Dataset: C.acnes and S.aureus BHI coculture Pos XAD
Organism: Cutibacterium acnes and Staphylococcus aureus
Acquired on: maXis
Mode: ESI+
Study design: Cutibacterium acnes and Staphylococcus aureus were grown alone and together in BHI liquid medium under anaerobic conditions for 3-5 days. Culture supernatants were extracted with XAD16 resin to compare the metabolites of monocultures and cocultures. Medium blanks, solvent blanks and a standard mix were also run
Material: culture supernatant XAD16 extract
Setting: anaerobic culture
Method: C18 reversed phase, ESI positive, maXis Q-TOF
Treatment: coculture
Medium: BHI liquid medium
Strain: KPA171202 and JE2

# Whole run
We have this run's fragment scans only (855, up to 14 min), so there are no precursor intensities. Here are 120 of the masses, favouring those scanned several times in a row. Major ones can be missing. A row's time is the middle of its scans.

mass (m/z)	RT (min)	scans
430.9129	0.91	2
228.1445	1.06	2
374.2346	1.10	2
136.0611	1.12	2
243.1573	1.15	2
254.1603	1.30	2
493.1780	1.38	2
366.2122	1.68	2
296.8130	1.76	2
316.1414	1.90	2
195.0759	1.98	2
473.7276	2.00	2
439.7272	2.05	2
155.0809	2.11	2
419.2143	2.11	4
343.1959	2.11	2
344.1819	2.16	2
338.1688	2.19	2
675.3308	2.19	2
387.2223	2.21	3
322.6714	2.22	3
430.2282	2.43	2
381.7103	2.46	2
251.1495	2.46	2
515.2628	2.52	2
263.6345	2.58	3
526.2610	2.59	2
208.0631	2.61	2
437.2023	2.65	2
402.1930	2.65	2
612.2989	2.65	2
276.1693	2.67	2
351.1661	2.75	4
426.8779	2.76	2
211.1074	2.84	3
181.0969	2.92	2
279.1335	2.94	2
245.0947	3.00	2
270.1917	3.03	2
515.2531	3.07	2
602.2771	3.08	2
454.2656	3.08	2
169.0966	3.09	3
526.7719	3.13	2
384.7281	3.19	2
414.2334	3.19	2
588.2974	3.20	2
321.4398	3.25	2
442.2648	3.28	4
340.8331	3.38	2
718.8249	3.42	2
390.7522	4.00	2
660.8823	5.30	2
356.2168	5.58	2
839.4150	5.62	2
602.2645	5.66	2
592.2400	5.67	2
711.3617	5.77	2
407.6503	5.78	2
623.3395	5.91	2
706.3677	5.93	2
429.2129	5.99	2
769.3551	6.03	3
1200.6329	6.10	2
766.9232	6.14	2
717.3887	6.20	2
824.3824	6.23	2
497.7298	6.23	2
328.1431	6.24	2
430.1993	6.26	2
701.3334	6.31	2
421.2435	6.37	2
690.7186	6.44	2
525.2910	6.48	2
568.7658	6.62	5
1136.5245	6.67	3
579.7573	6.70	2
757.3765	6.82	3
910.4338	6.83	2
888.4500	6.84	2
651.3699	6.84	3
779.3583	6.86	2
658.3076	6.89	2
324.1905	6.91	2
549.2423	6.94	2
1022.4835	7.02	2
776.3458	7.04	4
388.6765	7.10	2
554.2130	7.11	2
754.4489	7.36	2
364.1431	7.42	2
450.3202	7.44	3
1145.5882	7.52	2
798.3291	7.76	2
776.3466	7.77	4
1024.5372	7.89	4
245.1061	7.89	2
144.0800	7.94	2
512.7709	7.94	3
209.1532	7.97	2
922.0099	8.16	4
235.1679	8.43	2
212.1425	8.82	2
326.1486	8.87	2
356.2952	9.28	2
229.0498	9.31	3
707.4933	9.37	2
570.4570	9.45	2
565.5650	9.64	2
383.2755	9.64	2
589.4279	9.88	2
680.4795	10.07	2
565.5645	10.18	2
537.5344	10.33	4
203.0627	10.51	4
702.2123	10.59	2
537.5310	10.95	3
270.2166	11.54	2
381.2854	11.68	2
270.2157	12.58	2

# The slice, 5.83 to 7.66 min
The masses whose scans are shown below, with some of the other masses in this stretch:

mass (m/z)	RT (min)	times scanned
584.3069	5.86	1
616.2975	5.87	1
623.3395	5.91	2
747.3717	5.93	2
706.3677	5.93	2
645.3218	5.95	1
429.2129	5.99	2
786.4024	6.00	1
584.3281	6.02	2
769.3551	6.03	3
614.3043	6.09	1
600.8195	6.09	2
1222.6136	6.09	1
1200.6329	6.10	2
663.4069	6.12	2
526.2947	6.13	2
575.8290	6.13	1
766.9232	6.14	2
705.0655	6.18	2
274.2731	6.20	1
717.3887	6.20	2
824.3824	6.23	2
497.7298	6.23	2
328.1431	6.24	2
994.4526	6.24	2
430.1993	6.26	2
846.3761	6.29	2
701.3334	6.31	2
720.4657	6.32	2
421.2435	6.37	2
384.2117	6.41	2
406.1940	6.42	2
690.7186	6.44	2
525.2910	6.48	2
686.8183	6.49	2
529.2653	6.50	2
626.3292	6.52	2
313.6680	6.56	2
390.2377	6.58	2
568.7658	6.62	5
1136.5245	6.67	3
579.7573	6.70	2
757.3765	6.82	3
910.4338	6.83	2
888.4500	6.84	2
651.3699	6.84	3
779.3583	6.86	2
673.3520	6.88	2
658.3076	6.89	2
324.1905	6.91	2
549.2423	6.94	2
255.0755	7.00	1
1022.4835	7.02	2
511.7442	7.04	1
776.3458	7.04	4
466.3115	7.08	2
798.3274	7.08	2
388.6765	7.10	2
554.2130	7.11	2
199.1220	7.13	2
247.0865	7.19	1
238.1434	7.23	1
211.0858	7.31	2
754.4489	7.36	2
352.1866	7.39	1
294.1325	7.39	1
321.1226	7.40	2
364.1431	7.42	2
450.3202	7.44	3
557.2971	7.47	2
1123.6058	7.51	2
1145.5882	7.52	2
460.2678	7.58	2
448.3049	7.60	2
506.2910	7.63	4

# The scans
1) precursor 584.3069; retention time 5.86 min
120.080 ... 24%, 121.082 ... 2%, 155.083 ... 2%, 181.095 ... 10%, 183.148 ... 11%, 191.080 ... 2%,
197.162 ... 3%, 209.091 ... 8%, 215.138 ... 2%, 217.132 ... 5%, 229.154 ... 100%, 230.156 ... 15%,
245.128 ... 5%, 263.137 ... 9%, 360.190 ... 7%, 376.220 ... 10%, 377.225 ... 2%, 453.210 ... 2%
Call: Ion C30H42N5O7+, likely [M+H]+ of C30H41N5O7; structure open. Class: Polypeptides.
Peak assignments: 120.080: C8H10N+ | 183.148: C10H19N2O+ | 209.091: C10H13N2O3+ | 217.132: C13H17N2O+ | 229.154: C11H21N2O3+ | 245.128: C14H17N2O2+ | 263.137: C14H19N2O3+ | 360.190: C19H26N3O4+ | 376.220: C20H30N3O4+

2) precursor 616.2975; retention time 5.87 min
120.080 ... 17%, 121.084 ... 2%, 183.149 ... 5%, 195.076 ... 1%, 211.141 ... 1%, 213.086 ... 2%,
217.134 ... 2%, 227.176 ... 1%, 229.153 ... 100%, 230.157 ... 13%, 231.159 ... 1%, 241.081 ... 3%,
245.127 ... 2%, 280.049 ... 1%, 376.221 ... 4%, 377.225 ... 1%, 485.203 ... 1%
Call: Ion C30H42N5O9+, likely [M+H]+ of C30H41N5O9; structure open.
Chance of each structure for C30H41N5O9 [M+H]+: CCC(C)C(NC(=O)C1CCCN1C(=O)C(Cc1ccccc1)NC(=O)C(CCC(=O)O)NC(=O)C1CCC(=O)N1)C(=O)O (in silico) 7% | CC(C)CC(NC(=O)C1CCCN1C(=O)C(Cc1ccccc1)NC(=O)C(CCC(=O)O)NC(=O)C1CCC(=O)N1)C(=O)O (in silico) 4% | none of these 89%
Peak assignments: 120.080: C8H10N+ | 183.149: C10H19N2O+ | 229.153: C11H21N2O3+

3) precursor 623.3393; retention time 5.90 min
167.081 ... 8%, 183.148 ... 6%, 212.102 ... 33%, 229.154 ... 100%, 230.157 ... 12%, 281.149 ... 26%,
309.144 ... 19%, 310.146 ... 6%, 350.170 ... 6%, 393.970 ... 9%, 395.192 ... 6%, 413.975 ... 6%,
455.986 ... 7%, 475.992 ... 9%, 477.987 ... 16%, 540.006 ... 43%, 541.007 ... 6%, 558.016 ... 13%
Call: Tentative composition C29H47N6O9+.
Peak assignments: 167.081: C8H11N2O2+ | 183.148: C10H19N2O+ | 212.102: C9H14N3O3+ | 229.154: C11H21N2O3+ | 350.170: C17H24N3O5+

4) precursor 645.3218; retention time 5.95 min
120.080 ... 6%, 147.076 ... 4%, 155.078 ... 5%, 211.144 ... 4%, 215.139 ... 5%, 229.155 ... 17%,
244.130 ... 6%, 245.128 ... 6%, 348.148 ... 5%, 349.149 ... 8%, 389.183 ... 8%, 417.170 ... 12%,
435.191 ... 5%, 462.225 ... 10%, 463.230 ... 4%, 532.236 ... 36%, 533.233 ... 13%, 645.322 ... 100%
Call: Ion C29H46N6NaO9+, likely [M+Na]+ of C29H46N6O9; structure open.
Peak assignments: 120.080: C8H10N+ | 147.076: C5H11N2O3+ | 155.078: C5H12N2NaO2+ | 389.183: C22H26N2NaO3+ | 645.322: C29H46N6NaO9+ (precursor)

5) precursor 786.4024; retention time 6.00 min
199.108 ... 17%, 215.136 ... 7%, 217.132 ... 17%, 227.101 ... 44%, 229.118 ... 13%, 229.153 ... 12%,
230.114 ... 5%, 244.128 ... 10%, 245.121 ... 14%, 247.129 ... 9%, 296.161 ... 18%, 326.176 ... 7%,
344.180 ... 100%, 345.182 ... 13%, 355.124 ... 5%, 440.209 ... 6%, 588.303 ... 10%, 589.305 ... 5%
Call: Ion C38H56N7O11+, likely [M+H]+ of C38H55N7O11; structure open.
Peak assignments: 199.108: C9H15N2O3+ | 217.132: C13H17N2O+ | 227.101: C10H15N2O4+ | 229.153: C11H21N2O3+ | 244.128: C10H18N3O4+ | 245.121: C7H15N7O3+• | 326.176: C9H24N7O6+ | 355.124: C14H19N4O7+ | 589.305: C26H45N4O11+ (loss of C12H11N3)

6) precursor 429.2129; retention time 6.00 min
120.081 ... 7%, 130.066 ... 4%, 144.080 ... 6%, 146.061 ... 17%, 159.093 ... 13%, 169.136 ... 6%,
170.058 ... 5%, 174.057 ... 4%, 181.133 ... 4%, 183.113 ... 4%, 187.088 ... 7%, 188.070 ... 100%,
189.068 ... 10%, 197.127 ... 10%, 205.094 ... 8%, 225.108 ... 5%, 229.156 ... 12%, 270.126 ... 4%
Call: Ion C22H29N4O5+, likely [M+H]+ of C22H28N4O5; structure open.
Peak assignments: 120.081: C8H10N+ | 144.080: C10H10N+ | 188.070: C11H10NO2+ | 189.068: C15H9+ | 197.127: C10H17N2O2+ | 229.156: C14H19N3+• | 270.126: C20H16N+

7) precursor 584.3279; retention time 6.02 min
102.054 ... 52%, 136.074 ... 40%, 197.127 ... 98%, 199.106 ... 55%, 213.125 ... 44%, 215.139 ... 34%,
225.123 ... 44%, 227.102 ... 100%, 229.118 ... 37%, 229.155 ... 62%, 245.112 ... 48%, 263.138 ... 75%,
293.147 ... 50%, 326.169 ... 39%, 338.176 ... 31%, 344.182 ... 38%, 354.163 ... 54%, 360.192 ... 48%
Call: Small ions: 102.054 C4H8NO2+. No confident formula. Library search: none.

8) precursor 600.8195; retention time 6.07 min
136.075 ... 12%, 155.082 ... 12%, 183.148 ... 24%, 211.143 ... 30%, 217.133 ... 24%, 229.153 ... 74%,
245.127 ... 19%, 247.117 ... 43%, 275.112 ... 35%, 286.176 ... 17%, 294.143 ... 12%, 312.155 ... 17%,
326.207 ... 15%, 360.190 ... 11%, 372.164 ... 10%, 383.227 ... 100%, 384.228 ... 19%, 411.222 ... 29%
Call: No confident formula. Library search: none.

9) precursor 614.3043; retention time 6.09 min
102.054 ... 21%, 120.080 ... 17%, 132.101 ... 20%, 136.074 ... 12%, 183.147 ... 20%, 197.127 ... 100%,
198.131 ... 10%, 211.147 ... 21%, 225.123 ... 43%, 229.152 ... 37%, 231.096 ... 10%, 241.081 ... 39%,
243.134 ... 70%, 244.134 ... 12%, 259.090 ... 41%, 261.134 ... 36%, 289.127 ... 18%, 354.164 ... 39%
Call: Tentative composition C27H44N5O11+. A better scan would help confirm this.
Peak assignments: 102.054: C4H8NO2+ | 120.080: C8H10N+ | 132.101: C6H14NO2+ | 197.127: C10H17N2O2+ | 211.147: C16H19+ | 225.123: C11H17N2O3+ | 231.096: C9H15N2O5+ | 241.081: C10H13N2O5+ | 243.134: C14H17N3O+• | 261.134: C13H17N4O2+ | 354.164: C16H24N3O6+

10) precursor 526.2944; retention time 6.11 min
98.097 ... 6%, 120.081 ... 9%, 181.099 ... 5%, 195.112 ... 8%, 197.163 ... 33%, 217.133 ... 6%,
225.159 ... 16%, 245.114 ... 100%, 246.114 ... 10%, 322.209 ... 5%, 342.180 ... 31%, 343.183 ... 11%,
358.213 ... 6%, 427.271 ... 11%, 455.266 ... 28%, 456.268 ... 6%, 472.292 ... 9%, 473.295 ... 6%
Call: Small ions: 120.081 C8H10N+, 98.097 C6H12N+. No confident formula. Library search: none.

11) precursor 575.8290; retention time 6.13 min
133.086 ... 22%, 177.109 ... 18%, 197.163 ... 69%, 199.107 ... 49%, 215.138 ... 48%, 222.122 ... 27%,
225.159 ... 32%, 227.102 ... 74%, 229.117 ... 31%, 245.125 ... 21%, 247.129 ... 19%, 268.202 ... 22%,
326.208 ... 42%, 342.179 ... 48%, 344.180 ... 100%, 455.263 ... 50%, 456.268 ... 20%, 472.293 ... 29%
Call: Small ions: 133.086 C6H13O3+. No confident formula. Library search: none.

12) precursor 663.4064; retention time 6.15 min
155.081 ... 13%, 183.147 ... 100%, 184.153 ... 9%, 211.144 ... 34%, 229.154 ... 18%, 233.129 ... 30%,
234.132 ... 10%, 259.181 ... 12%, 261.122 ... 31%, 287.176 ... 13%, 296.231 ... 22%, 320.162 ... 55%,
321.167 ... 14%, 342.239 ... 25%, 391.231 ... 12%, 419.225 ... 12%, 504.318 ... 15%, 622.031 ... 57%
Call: Ion C33H55N6O8+, likely [M+H]+ of C33H54N6O8; structure open. A better scan would help confirm this.
Peak assignments: 155.081: C7H11N2O2+ | 183.147: C10H19N2O+ | 229.154: C11H21N2O3+ | 261.122: C14H17N2O3+ | 296.231: C16H30N3O2+ | 320.162: C21H22NO2+

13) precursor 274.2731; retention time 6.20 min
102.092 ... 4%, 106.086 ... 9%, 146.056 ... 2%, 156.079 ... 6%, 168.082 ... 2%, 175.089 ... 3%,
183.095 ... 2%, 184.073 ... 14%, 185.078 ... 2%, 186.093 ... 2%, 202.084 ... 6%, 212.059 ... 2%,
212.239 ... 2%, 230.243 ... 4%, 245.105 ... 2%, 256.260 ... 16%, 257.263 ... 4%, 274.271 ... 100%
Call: Small ions: 106.086 C4H12NO2+. No confident formula. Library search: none.

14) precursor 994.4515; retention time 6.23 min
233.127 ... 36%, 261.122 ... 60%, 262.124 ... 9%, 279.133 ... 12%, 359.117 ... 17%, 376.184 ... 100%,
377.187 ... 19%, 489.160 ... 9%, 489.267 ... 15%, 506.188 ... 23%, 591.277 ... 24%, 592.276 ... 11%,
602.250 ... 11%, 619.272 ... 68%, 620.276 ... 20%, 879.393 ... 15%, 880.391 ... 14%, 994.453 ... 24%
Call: Tentative composition C47H64N9O15+.
Peak assignments: 233.127: C13H17N2O2+ | 261.122: C14H17N2O3+ | 994.453: C47H64N9O15+ (precursor)

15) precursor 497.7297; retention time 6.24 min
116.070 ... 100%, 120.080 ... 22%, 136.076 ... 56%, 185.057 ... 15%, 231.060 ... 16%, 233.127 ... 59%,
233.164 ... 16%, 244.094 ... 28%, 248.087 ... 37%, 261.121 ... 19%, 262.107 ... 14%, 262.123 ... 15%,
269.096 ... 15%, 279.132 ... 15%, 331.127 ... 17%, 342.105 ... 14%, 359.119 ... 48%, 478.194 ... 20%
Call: Small ions: 136.076 C8H10NO+, 120.080 C8H10N+, 116.070 C5H10NO2+. No confident formula. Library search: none.

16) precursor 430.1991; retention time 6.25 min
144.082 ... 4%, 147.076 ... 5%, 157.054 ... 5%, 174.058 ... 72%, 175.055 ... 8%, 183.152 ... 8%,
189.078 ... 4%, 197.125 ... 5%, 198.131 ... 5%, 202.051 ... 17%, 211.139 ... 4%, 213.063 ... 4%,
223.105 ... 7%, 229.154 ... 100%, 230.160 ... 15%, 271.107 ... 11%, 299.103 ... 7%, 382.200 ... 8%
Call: Ion C19H32N3O6S+, likely [M+H]+ of C19H31N3O6S; structure open.
Peak assignments: 147.076: C5H11N2O3+ | 174.058: C7H12NO2S+ | 198.131: C11H20NS+ | 223.105: C11H15N2O3+ | 229.154: C11H21N2O3+ | 299.103: C13H19N2O4S+ (loss of C6H13NO2)

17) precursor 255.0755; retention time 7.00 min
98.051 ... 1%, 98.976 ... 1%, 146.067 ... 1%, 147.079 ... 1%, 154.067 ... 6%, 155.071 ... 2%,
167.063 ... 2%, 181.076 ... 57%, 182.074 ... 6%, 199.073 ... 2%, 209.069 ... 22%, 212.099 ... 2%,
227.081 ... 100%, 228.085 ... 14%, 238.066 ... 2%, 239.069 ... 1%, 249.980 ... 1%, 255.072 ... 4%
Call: Tentative composition C14H11N2O3+. This spectrum alone may not be enough to confirm it.
Chance of each structure for C14H10N2O3 [M+H]+: 9H-Pyrido(3,4-b)indole-3-carboxylic acid, 1-acetyl-, CC(=O)c1nc(C(=O)O)cc2c1[nH]c1ccccc12 9% | O=C(O)c1cc2c([nH]c3ccccc32)c(C=CO)n1 (in silico) 3% | none of these 88%
Peak assignments: 181.076: C12H9N2+ (loss of C2H2O3) | 209.069: C13H9N2O+ (loss of CH2O2) | 227.081: C13H11N2O2+ (loss of CO) | 255.072: C14H11N2O3+ (precursor)

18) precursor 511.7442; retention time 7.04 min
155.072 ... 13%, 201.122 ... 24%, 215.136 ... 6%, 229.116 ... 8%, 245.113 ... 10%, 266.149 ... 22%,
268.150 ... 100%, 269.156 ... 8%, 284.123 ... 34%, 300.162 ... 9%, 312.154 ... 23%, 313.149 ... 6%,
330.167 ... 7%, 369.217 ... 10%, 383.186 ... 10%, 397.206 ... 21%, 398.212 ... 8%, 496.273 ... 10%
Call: No confident formula. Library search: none.

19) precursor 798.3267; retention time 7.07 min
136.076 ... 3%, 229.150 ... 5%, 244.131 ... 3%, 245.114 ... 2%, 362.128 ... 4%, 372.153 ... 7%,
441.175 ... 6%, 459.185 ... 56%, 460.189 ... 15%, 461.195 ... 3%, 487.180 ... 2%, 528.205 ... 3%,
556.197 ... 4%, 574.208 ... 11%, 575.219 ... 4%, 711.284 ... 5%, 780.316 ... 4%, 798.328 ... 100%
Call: Ion C35H49N7NaO13+, likely [M+Na]+ of C35H49N7O13; structure open. This ion alone may not settle the call.
Peak assignments: 136.076: C8H10NO+ | 780.316: C35H47N7NaO12+ (loss of H2O) | 798.328: C35H49N7NaO13+ (precursor)

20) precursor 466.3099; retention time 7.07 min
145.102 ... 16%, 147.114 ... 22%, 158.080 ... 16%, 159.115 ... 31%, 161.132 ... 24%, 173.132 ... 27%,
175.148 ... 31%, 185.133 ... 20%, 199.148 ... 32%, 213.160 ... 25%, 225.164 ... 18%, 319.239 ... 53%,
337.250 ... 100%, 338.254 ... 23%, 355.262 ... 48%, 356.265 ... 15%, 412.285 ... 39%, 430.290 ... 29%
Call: Small ions: 173.132 C13H17+, 161.132 C12H17+. No confident formula. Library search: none.

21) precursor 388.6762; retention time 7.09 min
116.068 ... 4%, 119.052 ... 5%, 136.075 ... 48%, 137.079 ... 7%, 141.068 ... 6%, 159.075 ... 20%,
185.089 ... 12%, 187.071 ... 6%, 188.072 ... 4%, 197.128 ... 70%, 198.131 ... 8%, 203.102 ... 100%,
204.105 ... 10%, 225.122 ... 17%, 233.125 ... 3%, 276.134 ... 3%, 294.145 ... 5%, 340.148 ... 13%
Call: Small ions: 159.075 C6H11N2O3+, 136.075 C8H10NO+. No confident formula. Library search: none.

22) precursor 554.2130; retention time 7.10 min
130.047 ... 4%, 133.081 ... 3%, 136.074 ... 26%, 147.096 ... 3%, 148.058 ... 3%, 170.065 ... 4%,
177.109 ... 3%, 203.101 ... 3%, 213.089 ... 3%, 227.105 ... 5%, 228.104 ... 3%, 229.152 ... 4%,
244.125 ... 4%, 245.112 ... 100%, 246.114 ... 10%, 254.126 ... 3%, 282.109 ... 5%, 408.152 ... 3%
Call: Tentative composition C28H32N3O9+. A better scan would help confirm this.
Peak assignments: 136.074: C8H10NO+ | 227.105: C15H15O2+ | 245.112: C10H17N2O5+

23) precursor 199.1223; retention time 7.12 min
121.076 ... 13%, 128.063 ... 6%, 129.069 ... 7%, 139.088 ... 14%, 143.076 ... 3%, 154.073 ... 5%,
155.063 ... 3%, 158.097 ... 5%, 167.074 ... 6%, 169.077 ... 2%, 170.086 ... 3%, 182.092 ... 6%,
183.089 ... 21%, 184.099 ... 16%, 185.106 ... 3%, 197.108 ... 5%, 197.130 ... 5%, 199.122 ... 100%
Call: The ion is C13H15N2+. A better scan would help confirm this.

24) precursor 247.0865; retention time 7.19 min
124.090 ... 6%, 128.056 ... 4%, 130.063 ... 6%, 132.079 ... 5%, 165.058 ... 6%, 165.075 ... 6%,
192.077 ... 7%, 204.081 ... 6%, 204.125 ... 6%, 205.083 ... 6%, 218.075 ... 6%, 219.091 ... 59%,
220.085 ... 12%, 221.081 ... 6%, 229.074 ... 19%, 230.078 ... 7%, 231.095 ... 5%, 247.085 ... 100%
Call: Ion C16H11N2O+, likely [M+H]+ of C16H10N2O; structure open. A better scan would help confirm this.
Peak assignments: 219.091: C15H11N2+ (loss of CO) | 229.074: C16H9N2+ (loss of H2O) | 247.085: C16H11N2O+ (precursor)

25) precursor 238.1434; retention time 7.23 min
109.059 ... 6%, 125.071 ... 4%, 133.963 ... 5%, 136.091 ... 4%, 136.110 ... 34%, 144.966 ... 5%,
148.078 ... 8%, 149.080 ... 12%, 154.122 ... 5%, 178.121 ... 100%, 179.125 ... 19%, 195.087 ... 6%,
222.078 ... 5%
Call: Ion C13H20NO3+, likely [M+H]+ of C13H19NO3; structure open. A better scan would help confirm this.
Peak assignments: 154.122: C9H16NO+ (loss of C4H4O2) | 178.121: C11H16NO+ (loss of C2H4O2)

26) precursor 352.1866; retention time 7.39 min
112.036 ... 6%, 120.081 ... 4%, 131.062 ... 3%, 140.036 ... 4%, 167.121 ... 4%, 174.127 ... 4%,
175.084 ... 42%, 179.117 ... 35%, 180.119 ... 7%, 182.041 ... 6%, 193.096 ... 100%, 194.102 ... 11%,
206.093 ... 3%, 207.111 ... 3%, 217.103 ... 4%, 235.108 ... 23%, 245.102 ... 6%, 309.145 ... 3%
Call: Tentative composition C17H26N3O5+.
Peak assignments: 120.081: C8H10N+ | 174.127: C12H16N+ (loss of C5H10N2O5) | 179.117: C10H15N2O+ (loss of C7H11NO4) | 193.096: C10H13N2O2+ (loss of C7H13NO3) | 235.108: C12H15N2O3+ (loss of C5H11NO2)

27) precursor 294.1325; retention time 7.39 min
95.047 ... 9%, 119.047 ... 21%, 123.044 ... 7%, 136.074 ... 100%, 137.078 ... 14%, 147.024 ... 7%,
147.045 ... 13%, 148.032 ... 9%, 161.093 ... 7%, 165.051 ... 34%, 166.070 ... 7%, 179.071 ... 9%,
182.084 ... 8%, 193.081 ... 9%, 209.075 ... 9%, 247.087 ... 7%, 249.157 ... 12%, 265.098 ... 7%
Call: Ion C15H20NO5+, likely [M+H]+ of C15H19NO5; structure open. Class: Carboxylic acids and derivatives.
Peak assignments: 123.044: C7H7O2+ (loss of C8H13NO3) | 136.074: C8H10NO+ (loss of C7H10O4) | 166.070: C5H12NO5+ (loss of C10H8)

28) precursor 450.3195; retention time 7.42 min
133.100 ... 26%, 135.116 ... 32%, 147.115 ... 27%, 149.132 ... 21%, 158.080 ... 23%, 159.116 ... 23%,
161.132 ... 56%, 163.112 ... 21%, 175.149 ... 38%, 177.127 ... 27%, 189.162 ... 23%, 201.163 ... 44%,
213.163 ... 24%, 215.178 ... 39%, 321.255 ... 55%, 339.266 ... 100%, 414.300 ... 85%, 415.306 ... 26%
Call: [M+H]+ of C26H43NO5; best candidate, uncertain: Glycoursodeoxycholic acid, CC(CCC(=O)NCC(=O)O)C1CCC2C3C(O)CC4CC(O)CCC4(C)C3CCC12C.
Chance of each structure for C26H43NO5 [M+H]+: Glycoursodeoxycholic acid, CC(CCC(=O)NCC(=O)O)C1CCC2C3C(O)CC4CC(O)CCC4(C)C3CCC12C 65% | glycodeoxycholic acid, CC(CCC(=O)NCC(=O)O)C1CCC2C3CCC4CC(O)CCC4(C)C3CC(O)C12C 3% | none of these 32%
Peak assignments: 135.116: C10H15+ | 147.115: C11H15+ | 149.132: C11H17+ | 158.080: C7H12NO3+ | 159.116: C12H15+ | 161.132: C12H17+ | 163.112: C11H15O+ | 177.127: C12H17O+ | 201.163: C15H21+ | 213.163: C16H21+ | 215.178: C16H23+ | 321.255: C24H33+ | 339.266: C24H35O+ | 414.300: C26H40NO3+ (loss of 2 H2O)

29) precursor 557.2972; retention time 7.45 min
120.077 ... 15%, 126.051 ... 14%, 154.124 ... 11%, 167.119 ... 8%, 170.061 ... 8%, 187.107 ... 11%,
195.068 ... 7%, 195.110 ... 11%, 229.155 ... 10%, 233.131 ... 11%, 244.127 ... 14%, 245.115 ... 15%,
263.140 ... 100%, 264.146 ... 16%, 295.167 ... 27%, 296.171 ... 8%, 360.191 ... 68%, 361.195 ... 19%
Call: Ion C29H41N4O7+, likely [M+H]+ of C29H40N4O7; structure open.
Peak assignments: 187.107: C8H15N2O3+ | 229.155: C14H19N3+• | 233.131: C18H17+ | 244.127: C10H18N3O4+ | 263.140: C17H17N3+• | 360.191: C19H26N3O4+ (loss of C10H15NO3)

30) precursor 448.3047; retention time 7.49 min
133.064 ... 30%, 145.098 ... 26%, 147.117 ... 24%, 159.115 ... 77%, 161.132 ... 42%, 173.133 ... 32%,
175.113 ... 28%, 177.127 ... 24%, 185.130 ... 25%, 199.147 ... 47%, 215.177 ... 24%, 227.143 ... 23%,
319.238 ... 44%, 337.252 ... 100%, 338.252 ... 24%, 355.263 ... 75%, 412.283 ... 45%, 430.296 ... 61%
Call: Ion C26H42NO5+, likely [M+H]+ of C26H41NO5; structure open. Class: Steroids and steroid derivatives.
Peak assignments: 133.064: C9H9O+ | 147.117: C11H15+ | 161.132: C12H17+ | 177.127: C12H17O+ | 199.147: C15H19+ | 215.177: C16H23+ | 227.143: C16H19O+ | 337.252: C24H33O+ | 355.263: C24H35O2+ (loss of C2H7NO3) | 412.283: C26H38NO3+ (loss of 2 H2O)

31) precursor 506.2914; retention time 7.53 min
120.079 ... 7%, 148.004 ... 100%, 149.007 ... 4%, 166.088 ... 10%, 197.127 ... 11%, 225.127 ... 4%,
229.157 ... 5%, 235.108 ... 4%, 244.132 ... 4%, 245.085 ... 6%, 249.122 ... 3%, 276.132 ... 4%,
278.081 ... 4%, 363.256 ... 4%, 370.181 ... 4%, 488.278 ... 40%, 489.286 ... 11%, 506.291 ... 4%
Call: [M+Na]+ of C26H45NO5S; probably Taurolithocholic acid, CC(CCC(=O)NCCS(=O)(=O)O)C1CCC2C3CCC4CC(O)CCC4(C)C3CCC12C or a near isomer.
Chance of each structure for C26H45NO5S [M+Na]+: Taurolithocholic acid, CC(CCC(=O)NCCS(=O)(=O)O)C1CCC2C3CCC4CC(O)CCC4(C)C3CCC12C 7% | CC(CCC(=O)NCCS(=O)(=O)O)C1CCC2C3C(O)CC4CCCCC4(C)C3CCC12C 4% | none of these 89%
Peak assignments: 120.079: C8H10N+ | 148.004: C2H7NNaO3S+ | 166.088: C6H16NO2S+ | 488.278: C26H43NNaO4S+ (loss of H2O) | 489.286: C26H44NNaO4S+• | 506.291: C26H45NNaO5S+ (precursor)

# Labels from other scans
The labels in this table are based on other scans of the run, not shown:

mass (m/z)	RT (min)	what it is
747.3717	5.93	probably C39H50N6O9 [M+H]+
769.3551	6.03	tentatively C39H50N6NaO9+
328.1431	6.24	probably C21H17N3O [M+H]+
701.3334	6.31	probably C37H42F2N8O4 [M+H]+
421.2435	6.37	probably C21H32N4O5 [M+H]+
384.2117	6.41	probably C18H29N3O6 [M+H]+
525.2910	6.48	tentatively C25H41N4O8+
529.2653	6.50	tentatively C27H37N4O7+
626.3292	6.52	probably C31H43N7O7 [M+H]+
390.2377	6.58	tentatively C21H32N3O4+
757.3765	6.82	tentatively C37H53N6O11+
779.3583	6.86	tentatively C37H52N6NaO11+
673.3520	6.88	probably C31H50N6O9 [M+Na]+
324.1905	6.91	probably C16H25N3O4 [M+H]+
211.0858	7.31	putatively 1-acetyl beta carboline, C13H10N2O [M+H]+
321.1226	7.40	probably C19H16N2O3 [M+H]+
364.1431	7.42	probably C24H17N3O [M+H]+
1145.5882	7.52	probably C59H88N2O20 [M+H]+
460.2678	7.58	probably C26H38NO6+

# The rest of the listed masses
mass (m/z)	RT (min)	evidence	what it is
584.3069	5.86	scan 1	probably C30H41N5O7 [M+H]+
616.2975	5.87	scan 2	probably C30H41N5O9 [M+H]+
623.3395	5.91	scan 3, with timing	probably [M+H]+ of the molecule that gives 645.3218 (C29H46N6O9)
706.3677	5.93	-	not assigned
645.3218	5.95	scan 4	probably C29H46N6O9 [M+Na]+
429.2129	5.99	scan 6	probably C22H28N4O5 [M+H]+
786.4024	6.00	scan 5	probably C38H55N7O11 [M+H]+
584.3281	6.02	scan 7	not assigned
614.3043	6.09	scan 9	tentatively C27H44N5O11+
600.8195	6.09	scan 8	not assigned
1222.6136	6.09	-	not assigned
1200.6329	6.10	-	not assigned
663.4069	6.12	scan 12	probably C33H54N6O8 [M+H]+
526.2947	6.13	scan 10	not assigned
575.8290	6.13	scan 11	not assigned
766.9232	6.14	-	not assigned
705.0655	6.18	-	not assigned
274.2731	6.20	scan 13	not assigned
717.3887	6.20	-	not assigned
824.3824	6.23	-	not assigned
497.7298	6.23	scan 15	not assigned
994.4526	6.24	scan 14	tentatively C47H64N9O15+
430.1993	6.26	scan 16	probably C19H31N3O6S [M+H]+
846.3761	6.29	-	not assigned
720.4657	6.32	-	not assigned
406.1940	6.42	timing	probably [M+Na]+ of the molecule that gives 384.2117 (C18H29N3O6)
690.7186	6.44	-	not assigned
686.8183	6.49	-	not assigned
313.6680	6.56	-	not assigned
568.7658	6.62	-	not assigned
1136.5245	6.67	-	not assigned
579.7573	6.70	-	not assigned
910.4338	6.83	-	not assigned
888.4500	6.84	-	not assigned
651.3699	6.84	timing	probably [M+H]+ of the molecule that gives 673.3520 (C31H50N6O9)
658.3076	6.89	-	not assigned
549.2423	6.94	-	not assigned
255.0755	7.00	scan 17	tentatively C14H11N2O3+
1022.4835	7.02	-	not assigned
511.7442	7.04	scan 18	not assigned
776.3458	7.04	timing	probably [M+H]+ of the molecule that gives 798.3274 (C35H49N7O13)
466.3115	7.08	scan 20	not assigned
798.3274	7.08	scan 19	probably C35H49N7O13 [M+Na]+
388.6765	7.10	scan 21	not assigned
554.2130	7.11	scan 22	tentatively C28H32N3O9+
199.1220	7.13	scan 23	probably C13H15N2+
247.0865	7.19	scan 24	probably C16H10N2O [M+H]+
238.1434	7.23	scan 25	probably C13H19NO3 [M+H]+
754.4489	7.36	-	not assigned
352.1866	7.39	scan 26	tentatively C17H26N3O5+
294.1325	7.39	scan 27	probably C15H19NO5 [M+H]+
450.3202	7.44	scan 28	tentatively Glycoursodeoxycholic acid, C26H43NO5 [M+H]+
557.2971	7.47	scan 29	probably C29H40N4O7 [M+H]+
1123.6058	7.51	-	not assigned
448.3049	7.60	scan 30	probably C26H41NO5 [M+H]+
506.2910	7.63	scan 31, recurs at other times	likely Taurolithocholic acid or an isomer, C26H45NO5S [M+Na]+ (perhaps background, or a peak's tail)

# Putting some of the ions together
- At 5.95 min, 2 masses probably come from one molecule, C29H46N6O9: 645.3218 [M+Na]+ and 623.3395 [M+H]+.
- At 6.41 min, 2 masses probably come from one molecule, C18H29N3O6: 384.2117 [M+H]+ and 406.1940 [M+Na]+.
- At 6.88 min, 2 masses probably come from one molecule, C31H50N6O9: 673.3520 [M+Na]+ and 651.3699 [M+H]+.
- At 7.08 min, 2 masses probably come from one molecule, C35H49N7O13: 798.3274 [M+Na]+ and 776.3458 [M+H]+.